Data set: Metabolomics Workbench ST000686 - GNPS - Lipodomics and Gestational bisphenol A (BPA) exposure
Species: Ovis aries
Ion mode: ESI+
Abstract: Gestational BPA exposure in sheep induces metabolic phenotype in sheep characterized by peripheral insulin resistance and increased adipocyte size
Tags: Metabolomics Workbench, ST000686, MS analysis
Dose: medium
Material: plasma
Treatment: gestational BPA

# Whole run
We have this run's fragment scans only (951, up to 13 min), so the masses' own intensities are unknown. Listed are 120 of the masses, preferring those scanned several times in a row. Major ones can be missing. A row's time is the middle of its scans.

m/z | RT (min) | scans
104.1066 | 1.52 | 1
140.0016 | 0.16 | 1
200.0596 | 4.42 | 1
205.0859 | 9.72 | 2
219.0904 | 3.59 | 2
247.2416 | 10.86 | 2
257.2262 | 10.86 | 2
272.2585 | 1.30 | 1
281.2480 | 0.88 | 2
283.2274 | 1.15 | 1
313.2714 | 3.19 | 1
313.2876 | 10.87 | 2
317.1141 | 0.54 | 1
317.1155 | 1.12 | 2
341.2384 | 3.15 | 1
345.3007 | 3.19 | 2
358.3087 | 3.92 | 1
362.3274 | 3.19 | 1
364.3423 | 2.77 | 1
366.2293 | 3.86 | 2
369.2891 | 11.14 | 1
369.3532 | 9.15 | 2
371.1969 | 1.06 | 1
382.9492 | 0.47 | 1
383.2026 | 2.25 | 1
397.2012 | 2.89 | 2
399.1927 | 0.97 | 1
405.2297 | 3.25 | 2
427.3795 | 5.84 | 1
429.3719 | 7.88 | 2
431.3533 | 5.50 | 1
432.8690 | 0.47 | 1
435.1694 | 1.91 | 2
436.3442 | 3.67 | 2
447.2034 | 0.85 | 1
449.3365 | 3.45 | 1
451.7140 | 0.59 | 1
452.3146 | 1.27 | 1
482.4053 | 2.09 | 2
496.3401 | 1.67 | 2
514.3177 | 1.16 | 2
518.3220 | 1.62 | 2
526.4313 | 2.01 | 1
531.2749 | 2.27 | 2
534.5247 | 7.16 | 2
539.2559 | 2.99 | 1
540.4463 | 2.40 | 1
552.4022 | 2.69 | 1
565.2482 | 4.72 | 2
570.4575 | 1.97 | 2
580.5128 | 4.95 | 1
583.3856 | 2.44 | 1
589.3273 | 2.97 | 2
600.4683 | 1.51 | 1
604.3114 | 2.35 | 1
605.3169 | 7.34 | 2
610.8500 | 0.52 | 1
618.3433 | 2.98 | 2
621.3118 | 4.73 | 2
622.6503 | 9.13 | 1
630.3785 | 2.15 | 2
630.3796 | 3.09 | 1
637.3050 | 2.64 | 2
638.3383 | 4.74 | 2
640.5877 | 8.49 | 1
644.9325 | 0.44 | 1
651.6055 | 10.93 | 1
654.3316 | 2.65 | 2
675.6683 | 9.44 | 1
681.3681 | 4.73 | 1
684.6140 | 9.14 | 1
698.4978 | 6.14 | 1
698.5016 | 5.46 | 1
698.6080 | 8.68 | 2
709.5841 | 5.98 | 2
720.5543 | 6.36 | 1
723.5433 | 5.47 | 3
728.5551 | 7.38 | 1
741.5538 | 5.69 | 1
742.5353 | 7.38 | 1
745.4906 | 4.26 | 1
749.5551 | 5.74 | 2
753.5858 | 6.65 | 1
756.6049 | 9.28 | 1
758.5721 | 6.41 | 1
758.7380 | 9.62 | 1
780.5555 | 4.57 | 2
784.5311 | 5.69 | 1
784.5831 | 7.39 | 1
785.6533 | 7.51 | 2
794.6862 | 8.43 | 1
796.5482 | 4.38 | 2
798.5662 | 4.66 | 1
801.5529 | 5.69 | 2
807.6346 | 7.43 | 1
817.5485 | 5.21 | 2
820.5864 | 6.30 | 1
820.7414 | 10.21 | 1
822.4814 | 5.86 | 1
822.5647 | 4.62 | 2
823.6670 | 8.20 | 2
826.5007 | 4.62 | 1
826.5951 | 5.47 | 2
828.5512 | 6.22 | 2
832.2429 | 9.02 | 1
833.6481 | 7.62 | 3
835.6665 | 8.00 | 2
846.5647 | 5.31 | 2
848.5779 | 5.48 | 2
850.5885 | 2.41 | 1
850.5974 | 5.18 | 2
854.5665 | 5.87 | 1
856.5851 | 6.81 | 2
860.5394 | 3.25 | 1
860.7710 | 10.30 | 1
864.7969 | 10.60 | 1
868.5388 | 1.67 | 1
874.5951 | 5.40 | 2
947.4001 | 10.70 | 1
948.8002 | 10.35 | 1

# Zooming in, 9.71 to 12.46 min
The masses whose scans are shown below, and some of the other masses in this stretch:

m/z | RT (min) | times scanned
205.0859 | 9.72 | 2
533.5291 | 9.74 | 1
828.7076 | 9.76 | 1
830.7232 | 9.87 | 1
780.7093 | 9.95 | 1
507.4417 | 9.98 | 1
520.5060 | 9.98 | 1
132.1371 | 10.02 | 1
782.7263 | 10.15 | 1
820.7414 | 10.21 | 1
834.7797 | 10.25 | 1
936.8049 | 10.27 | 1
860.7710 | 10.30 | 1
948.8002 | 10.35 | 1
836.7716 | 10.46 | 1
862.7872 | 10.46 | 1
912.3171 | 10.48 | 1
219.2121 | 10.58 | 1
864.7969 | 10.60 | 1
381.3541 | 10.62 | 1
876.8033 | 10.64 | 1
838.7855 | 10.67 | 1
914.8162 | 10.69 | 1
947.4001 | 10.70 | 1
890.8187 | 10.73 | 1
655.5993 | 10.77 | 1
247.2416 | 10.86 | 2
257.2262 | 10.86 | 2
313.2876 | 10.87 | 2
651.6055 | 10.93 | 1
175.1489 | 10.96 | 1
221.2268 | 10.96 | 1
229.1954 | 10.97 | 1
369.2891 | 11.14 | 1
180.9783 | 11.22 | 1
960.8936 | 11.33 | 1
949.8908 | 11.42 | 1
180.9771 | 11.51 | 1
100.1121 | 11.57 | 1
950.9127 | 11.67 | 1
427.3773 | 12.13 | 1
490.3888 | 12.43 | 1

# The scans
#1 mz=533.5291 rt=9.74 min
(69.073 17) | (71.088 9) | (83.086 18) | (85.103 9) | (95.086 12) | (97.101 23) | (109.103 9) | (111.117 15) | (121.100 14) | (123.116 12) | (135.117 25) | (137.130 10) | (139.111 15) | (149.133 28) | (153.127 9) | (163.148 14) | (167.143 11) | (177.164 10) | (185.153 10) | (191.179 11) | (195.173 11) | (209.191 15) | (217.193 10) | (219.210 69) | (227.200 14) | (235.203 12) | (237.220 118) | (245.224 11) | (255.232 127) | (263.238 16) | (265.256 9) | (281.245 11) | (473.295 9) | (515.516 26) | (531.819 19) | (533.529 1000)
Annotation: Best ion formula, uncertain: C36H69O2+. Likely class: Fatty Acyls.
Fragment ions:
  83.086 C6H11+
  95.086 C7H11+
  97.101 C7H13+
  111.117 C8H15+
  121.100 C9H13+
  123.116 C9H15+
  135.117 C10H15+
  139.111 C9H15O+
  149.133 C11H17+
  153.127 C10H17O+
  163.148 C12H19+
  167.143 C11H19O+
  177.164 C13H21+
  185.153 C11H21O2+
  191.179 C14H23+
  195.173 C13H23O+
  209.191 C14H25O+
  217.193 C16H25+
  219.210 C16H27+
  227.200 C14H27O2+
  237.220 C16H29O+
  255.232 C16H31O2+
  263.238 C18H31O+
  515.516 C36H67O+ loss of H2O
  533.529 precursor

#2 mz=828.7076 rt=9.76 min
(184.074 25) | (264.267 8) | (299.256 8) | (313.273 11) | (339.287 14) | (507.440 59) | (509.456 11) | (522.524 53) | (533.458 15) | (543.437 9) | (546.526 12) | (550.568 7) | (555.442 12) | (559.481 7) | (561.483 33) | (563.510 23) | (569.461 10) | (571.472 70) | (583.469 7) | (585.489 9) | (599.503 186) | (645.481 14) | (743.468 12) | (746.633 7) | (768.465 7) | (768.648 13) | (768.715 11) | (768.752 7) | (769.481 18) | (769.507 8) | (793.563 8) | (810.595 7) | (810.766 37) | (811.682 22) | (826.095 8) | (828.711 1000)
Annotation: Composition C52H94NO6+; not identified further. Likely class: Glycerolipids.
Fragment ions:
  264.267 C18H34N+
  299.256 C18H35O3+
  313.273 C19H37O3+
  339.287 C21H39O3+
  507.440 C32H59O4+
  509.456 C32H61O4+
  522.524 C34H68NO2+
  533.458 C34H61O4+
  543.437 C35H59O4+
  546.526 C36H68NO2+
  555.442 C36H59O4+
  561.483 C36H65O4+
  571.472 C37H63O4+
  585.489 C38H65O4+
  599.503 C39H67O4+
  768.648 C49H86NO5+ loss of C3H8O
  811.682 C52H91O6+ loss of NH3
  828.711 precursor

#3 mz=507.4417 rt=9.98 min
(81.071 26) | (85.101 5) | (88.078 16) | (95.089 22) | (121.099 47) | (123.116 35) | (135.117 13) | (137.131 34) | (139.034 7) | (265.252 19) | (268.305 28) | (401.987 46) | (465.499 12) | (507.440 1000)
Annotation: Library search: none. No formula scored well. Small ions: 135.117 C10H15+, 123.116 C9H15+, 85.101 C6H13+.

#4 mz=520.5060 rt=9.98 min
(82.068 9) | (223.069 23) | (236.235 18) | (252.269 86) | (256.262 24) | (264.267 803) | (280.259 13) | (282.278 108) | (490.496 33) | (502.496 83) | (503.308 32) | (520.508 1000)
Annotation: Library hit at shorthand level: Cer 18:1;O2/16:0 | C34H67NO3 | [M+H-H2O]+. Class: ceramide.
Fragment ions:
  252.269 C17H34N+
  256.262 C16H34NO+
  264.267 C18H34N+
  282.278 C18H36NO+
  490.496 C33H64NO+ loss of CH2O
  502.496 C34H64NO+ loss of H2O
  520.508 precursor

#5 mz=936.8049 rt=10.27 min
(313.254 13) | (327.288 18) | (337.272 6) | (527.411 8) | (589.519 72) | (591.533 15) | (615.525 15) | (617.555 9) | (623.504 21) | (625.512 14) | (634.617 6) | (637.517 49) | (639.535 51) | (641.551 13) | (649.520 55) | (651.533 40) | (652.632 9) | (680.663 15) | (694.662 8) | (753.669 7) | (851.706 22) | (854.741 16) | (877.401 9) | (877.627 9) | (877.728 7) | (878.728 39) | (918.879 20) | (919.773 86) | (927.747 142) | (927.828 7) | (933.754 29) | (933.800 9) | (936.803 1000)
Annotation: Composition C60H106NO6+; not identified further. Likely class: Glycerolipids.
Fragment ions:
  313.254 C22H33O+
  327.288 C20H39O3+
  337.272 C21H37O3+
  527.411 C34H55O4+
  589.519 C38H69O4+
  591.533 C38H71O4+
  615.525 C39H69NO4+•
  623.504 C41H67O4+
  637.517 C42H69O4+
  639.535 C42H71O4+
  641.551 C42H73O4+
  649.520 C43H69O4+
  651.533 C43H71O4+
  753.669 C50H89O4+ loss of C10H17NO2
  851.706 C55H95O6+ loss of C5H11N
  854.741 C58H96NO3+
  877.728 C57H97O6+ loss of C3H9N
  878.728 C56H96NO6+ loss of C4H10
  919.773 C60H103O6+ loss of NH3
  936.803 precursor

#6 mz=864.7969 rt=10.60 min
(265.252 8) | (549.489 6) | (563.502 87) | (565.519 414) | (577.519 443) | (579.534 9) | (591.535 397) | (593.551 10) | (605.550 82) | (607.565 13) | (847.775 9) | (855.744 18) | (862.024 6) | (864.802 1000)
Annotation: Ion C54H106NO6+, likely [M+NH4]+ of C54H102O6; structure open. Likely class: Glycerolipids.
Fragment ions:
  563.502 C36H67O4+
  565.519 C36H69O4+
  577.519 C37H69O4+
  591.535 C38H71O4+
  605.550 C39H73O4+
  864.802 precursor

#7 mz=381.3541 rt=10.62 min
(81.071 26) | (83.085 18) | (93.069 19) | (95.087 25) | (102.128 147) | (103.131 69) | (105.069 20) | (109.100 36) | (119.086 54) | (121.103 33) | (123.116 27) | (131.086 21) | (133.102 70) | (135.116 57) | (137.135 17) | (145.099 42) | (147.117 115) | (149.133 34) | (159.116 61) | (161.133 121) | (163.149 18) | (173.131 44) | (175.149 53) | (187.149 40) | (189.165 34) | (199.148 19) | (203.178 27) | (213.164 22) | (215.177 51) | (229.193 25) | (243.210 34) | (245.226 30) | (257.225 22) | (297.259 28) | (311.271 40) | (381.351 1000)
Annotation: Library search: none. No formula scored well. Small ions: 163.149 C12H19+, 161.133 C12H17+, 149.133 C11H17+, 147.117 C11H15+, 135.116 C10H15+, 133.102 C10H13+, 131.086 C10H11+, 123.116 C9H15+, 119.086 C9H11+, 105.069 C8H9+, 102.128 C6H16N+, 95.087 C7H11+, 83.085 C6H11+, 81.071 C6H9+.

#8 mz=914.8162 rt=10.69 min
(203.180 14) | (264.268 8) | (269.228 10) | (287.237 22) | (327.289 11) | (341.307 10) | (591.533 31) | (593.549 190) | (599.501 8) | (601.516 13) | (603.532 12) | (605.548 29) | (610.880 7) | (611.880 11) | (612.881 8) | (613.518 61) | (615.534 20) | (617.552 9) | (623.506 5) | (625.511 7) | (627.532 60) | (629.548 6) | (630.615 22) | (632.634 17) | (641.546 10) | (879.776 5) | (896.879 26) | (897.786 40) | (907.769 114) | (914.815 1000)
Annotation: Level 3: TG 55:4 | C58H104O6 | [M+NH4]+.
Fragment ions:
  203.180 C15H23+
  264.268 C18H34N+
  269.228 C20H29+
  287.237 C20H31O+
  327.289 C20H39O3+
  591.533 C38H71O4+
  593.549 C38H73O4+
  599.501 C39H67O4+
  601.516 C39H69O4+
  603.532 C39H71O4+
  605.548 C39H73O4+
  613.518 C40H69O4+
  615.534 C40H71O4+
  617.552 C40H73O4+
  627.532 C41H71O4+
  630.615 C42H80NO2+
  632.634 C42H82NO2+
  641.546 C42H73O4+
  897.786 C58H105O6+ loss of NH3
  914.815 precursor

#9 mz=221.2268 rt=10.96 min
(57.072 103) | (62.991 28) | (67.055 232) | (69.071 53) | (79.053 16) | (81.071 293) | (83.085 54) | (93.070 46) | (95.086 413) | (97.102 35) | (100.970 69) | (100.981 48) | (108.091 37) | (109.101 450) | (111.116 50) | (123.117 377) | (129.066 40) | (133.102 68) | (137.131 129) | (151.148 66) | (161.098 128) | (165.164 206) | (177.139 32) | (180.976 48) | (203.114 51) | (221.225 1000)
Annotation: Composition C16H29+; not identified further.
Fragment ions:
  67.055 C5H7+ loss of C11H22
  69.071 C5H9+ loss of C11H20
  83.085 C6H11+ loss of C10H18
  93.070 C7H9+ loss of C9H20
  95.086 C7H11+ loss of C9H18
  109.101 C8H13+ loss of C8H16
  111.116 C8H15+ loss of C8H14
  123.117 C9H15+ loss of C7H14
  137.131 C10H17+ loss of C6H12
  151.148 C11H19+ loss of C5H10
  165.164 C12H21+ loss of C4H8
  221.225 precursor

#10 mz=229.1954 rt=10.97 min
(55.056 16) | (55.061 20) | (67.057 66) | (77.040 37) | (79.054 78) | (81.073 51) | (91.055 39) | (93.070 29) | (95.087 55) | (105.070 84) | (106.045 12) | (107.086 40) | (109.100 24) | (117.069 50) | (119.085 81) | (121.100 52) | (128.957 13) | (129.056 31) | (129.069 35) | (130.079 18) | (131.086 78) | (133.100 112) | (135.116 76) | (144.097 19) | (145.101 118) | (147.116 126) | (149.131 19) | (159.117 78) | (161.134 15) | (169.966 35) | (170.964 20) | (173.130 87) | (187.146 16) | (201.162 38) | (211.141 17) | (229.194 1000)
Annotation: Composition C17H25+; not identified further.
Fragment ions:
  77.040 C6H5+ loss of C11H20
  79.054 C6H7+ loss of C11H18
  93.070 C7H9+ loss of C10H16
  105.070 C8H9+ loss of C9H16
  107.086 C8H11+ loss of C9H14
  117.069 C9H9+ loss of C8H16
  119.085 C9H11+ loss of C8H14
  121.100 C9H13+ loss of C8H12
  129.069 C10H9+ loss of C7H16
  131.086 C10H11+ loss of C7H14
  133.100 C10H13+ loss of C7H12
  135.116 C10H15+ loss of C7H10
  145.101 C11H13+ loss of C6H12
  147.116 C11H15+ loss of C6H10
  149.131 C11H17+ loss of C6H8
  159.117 C12H15+ loss of C5H10
  201.162 C15H21+ loss of C2H4
  229.194 precursor

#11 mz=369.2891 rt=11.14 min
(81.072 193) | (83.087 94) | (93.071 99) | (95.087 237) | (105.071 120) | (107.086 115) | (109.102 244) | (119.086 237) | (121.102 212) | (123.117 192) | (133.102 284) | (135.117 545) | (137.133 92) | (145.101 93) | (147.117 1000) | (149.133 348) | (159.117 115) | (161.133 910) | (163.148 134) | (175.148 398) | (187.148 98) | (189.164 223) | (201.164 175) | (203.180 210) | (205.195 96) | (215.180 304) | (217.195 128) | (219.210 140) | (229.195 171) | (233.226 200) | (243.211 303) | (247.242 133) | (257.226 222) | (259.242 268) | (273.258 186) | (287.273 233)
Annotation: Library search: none. Ranked ion formulas (unconfirmed): C24H37N2O+, score 0.32. Small ions: 163.148 C12H19+, 161.133 C12H17+, 159.117 C12H15+, 149.133 C11H17+, 147.117 C11H15+, 145.101 C11H13+, 137.133 C10H17+, 135.117 C10H15+, 133.102 C10H13+, 123.117 C9H15+, 121.102 C9H13+, 119.086 C9H11+, 109.102 C8H13+, 107.086 C8H11+, 105.071 C8H9+, 93.071 C7H9+.

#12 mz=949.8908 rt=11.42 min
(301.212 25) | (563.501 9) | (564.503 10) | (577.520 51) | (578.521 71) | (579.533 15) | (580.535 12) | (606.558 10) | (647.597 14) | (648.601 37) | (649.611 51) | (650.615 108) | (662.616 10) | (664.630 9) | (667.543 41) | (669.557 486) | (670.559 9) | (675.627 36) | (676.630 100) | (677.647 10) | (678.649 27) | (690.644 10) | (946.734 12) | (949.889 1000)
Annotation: Best ion formula, uncertain: C59H117N2O6+. Another ion of the same compound would help confirm this.

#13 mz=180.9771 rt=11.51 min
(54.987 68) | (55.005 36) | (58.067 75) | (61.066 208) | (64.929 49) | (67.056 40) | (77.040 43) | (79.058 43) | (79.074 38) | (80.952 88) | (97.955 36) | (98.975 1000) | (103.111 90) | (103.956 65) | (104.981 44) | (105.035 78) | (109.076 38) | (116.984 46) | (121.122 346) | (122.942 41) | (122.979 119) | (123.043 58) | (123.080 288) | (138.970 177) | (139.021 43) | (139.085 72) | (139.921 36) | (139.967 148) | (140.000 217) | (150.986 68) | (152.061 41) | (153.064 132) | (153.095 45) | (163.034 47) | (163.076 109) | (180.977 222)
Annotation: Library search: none. No formula scored well.

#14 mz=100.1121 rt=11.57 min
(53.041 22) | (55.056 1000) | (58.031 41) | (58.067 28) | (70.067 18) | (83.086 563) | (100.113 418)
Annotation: Best ion formula, uncertain: C6H14N+. A better scan would help confirm this.

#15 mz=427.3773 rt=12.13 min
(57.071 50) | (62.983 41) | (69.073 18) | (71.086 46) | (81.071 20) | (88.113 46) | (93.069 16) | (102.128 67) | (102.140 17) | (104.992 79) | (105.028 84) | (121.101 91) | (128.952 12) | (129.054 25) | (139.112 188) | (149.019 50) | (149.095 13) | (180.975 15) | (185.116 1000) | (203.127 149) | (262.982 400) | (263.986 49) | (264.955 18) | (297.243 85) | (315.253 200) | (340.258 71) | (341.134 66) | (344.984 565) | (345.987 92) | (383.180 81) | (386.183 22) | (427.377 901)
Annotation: Ion C26H51O4+, likely [M+H]+ of C26H50O4; structure open. Likely class: Fatty Acyls.
Fragment ions:
  71.086 C5H11+
  121.101 C9H13+
  139.112 C9H15O+
  185.116 C10H17O3+
  203.127 C10H19O4+
  297.243 C18H33O3+ loss of C8H18O
  315.253 C18H35O4+ loss of C8H16
  427.377 precursor

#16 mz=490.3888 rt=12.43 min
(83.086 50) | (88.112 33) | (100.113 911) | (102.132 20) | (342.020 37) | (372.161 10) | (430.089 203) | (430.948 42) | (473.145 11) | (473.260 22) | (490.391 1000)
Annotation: Ion C30H52NO4+, likely [M+H]+ of C30H51NO4; structure open.
Fragment ions:
  83.086 C6H11+
  100.113 C6H14N+
  490.391 precursor

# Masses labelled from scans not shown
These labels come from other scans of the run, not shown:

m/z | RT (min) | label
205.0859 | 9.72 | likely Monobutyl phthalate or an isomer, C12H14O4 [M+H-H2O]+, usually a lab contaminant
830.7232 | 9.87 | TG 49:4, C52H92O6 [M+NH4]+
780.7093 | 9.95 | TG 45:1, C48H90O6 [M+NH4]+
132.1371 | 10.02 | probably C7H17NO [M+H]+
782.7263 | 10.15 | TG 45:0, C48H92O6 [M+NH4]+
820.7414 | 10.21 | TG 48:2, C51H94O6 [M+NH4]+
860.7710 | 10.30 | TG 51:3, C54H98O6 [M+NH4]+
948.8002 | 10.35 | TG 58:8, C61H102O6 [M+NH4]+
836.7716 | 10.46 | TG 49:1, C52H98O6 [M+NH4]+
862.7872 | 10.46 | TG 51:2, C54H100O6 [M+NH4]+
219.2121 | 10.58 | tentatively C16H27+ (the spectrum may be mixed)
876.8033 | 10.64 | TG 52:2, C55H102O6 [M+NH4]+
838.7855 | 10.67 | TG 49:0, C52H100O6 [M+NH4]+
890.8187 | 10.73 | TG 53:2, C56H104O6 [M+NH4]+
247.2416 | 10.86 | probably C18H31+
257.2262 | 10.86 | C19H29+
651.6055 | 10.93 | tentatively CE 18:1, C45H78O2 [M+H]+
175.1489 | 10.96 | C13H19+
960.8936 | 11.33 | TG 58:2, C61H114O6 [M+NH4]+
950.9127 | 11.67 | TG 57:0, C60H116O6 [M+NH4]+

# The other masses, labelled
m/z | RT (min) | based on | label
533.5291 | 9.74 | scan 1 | tentatively C36H69O2+
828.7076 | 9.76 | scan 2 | C52H94NO6+
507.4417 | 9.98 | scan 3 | unassigned
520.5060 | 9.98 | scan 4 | putatively Cer 18:1;O2/16:0, C34H67NO3 [M+H-H2O]+
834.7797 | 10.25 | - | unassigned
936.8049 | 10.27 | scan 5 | C60H106NO6+
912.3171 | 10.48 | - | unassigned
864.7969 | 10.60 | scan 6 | probably C54H102O6 [M+NH4]+
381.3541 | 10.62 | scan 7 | unassigned
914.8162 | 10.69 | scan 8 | TG 55:4, C58H104O6 [M+NH4]+
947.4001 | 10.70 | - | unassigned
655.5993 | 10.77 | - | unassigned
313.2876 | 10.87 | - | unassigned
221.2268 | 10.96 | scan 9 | C16H29+
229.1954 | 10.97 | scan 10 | C17H25+
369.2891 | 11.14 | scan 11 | unassigned
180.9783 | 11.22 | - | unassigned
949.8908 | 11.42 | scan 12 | tentatively C59H117N2O6+
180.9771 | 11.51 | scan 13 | unassigned
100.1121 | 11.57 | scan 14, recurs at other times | tentatively C6H14N+ (perhaps background, or a peak's tail)
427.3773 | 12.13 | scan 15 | probably C26H50O4 [M+H]+
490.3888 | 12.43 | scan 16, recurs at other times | probably C30H51NO4 [M+H]+ (perhaps background, or a peak's tail)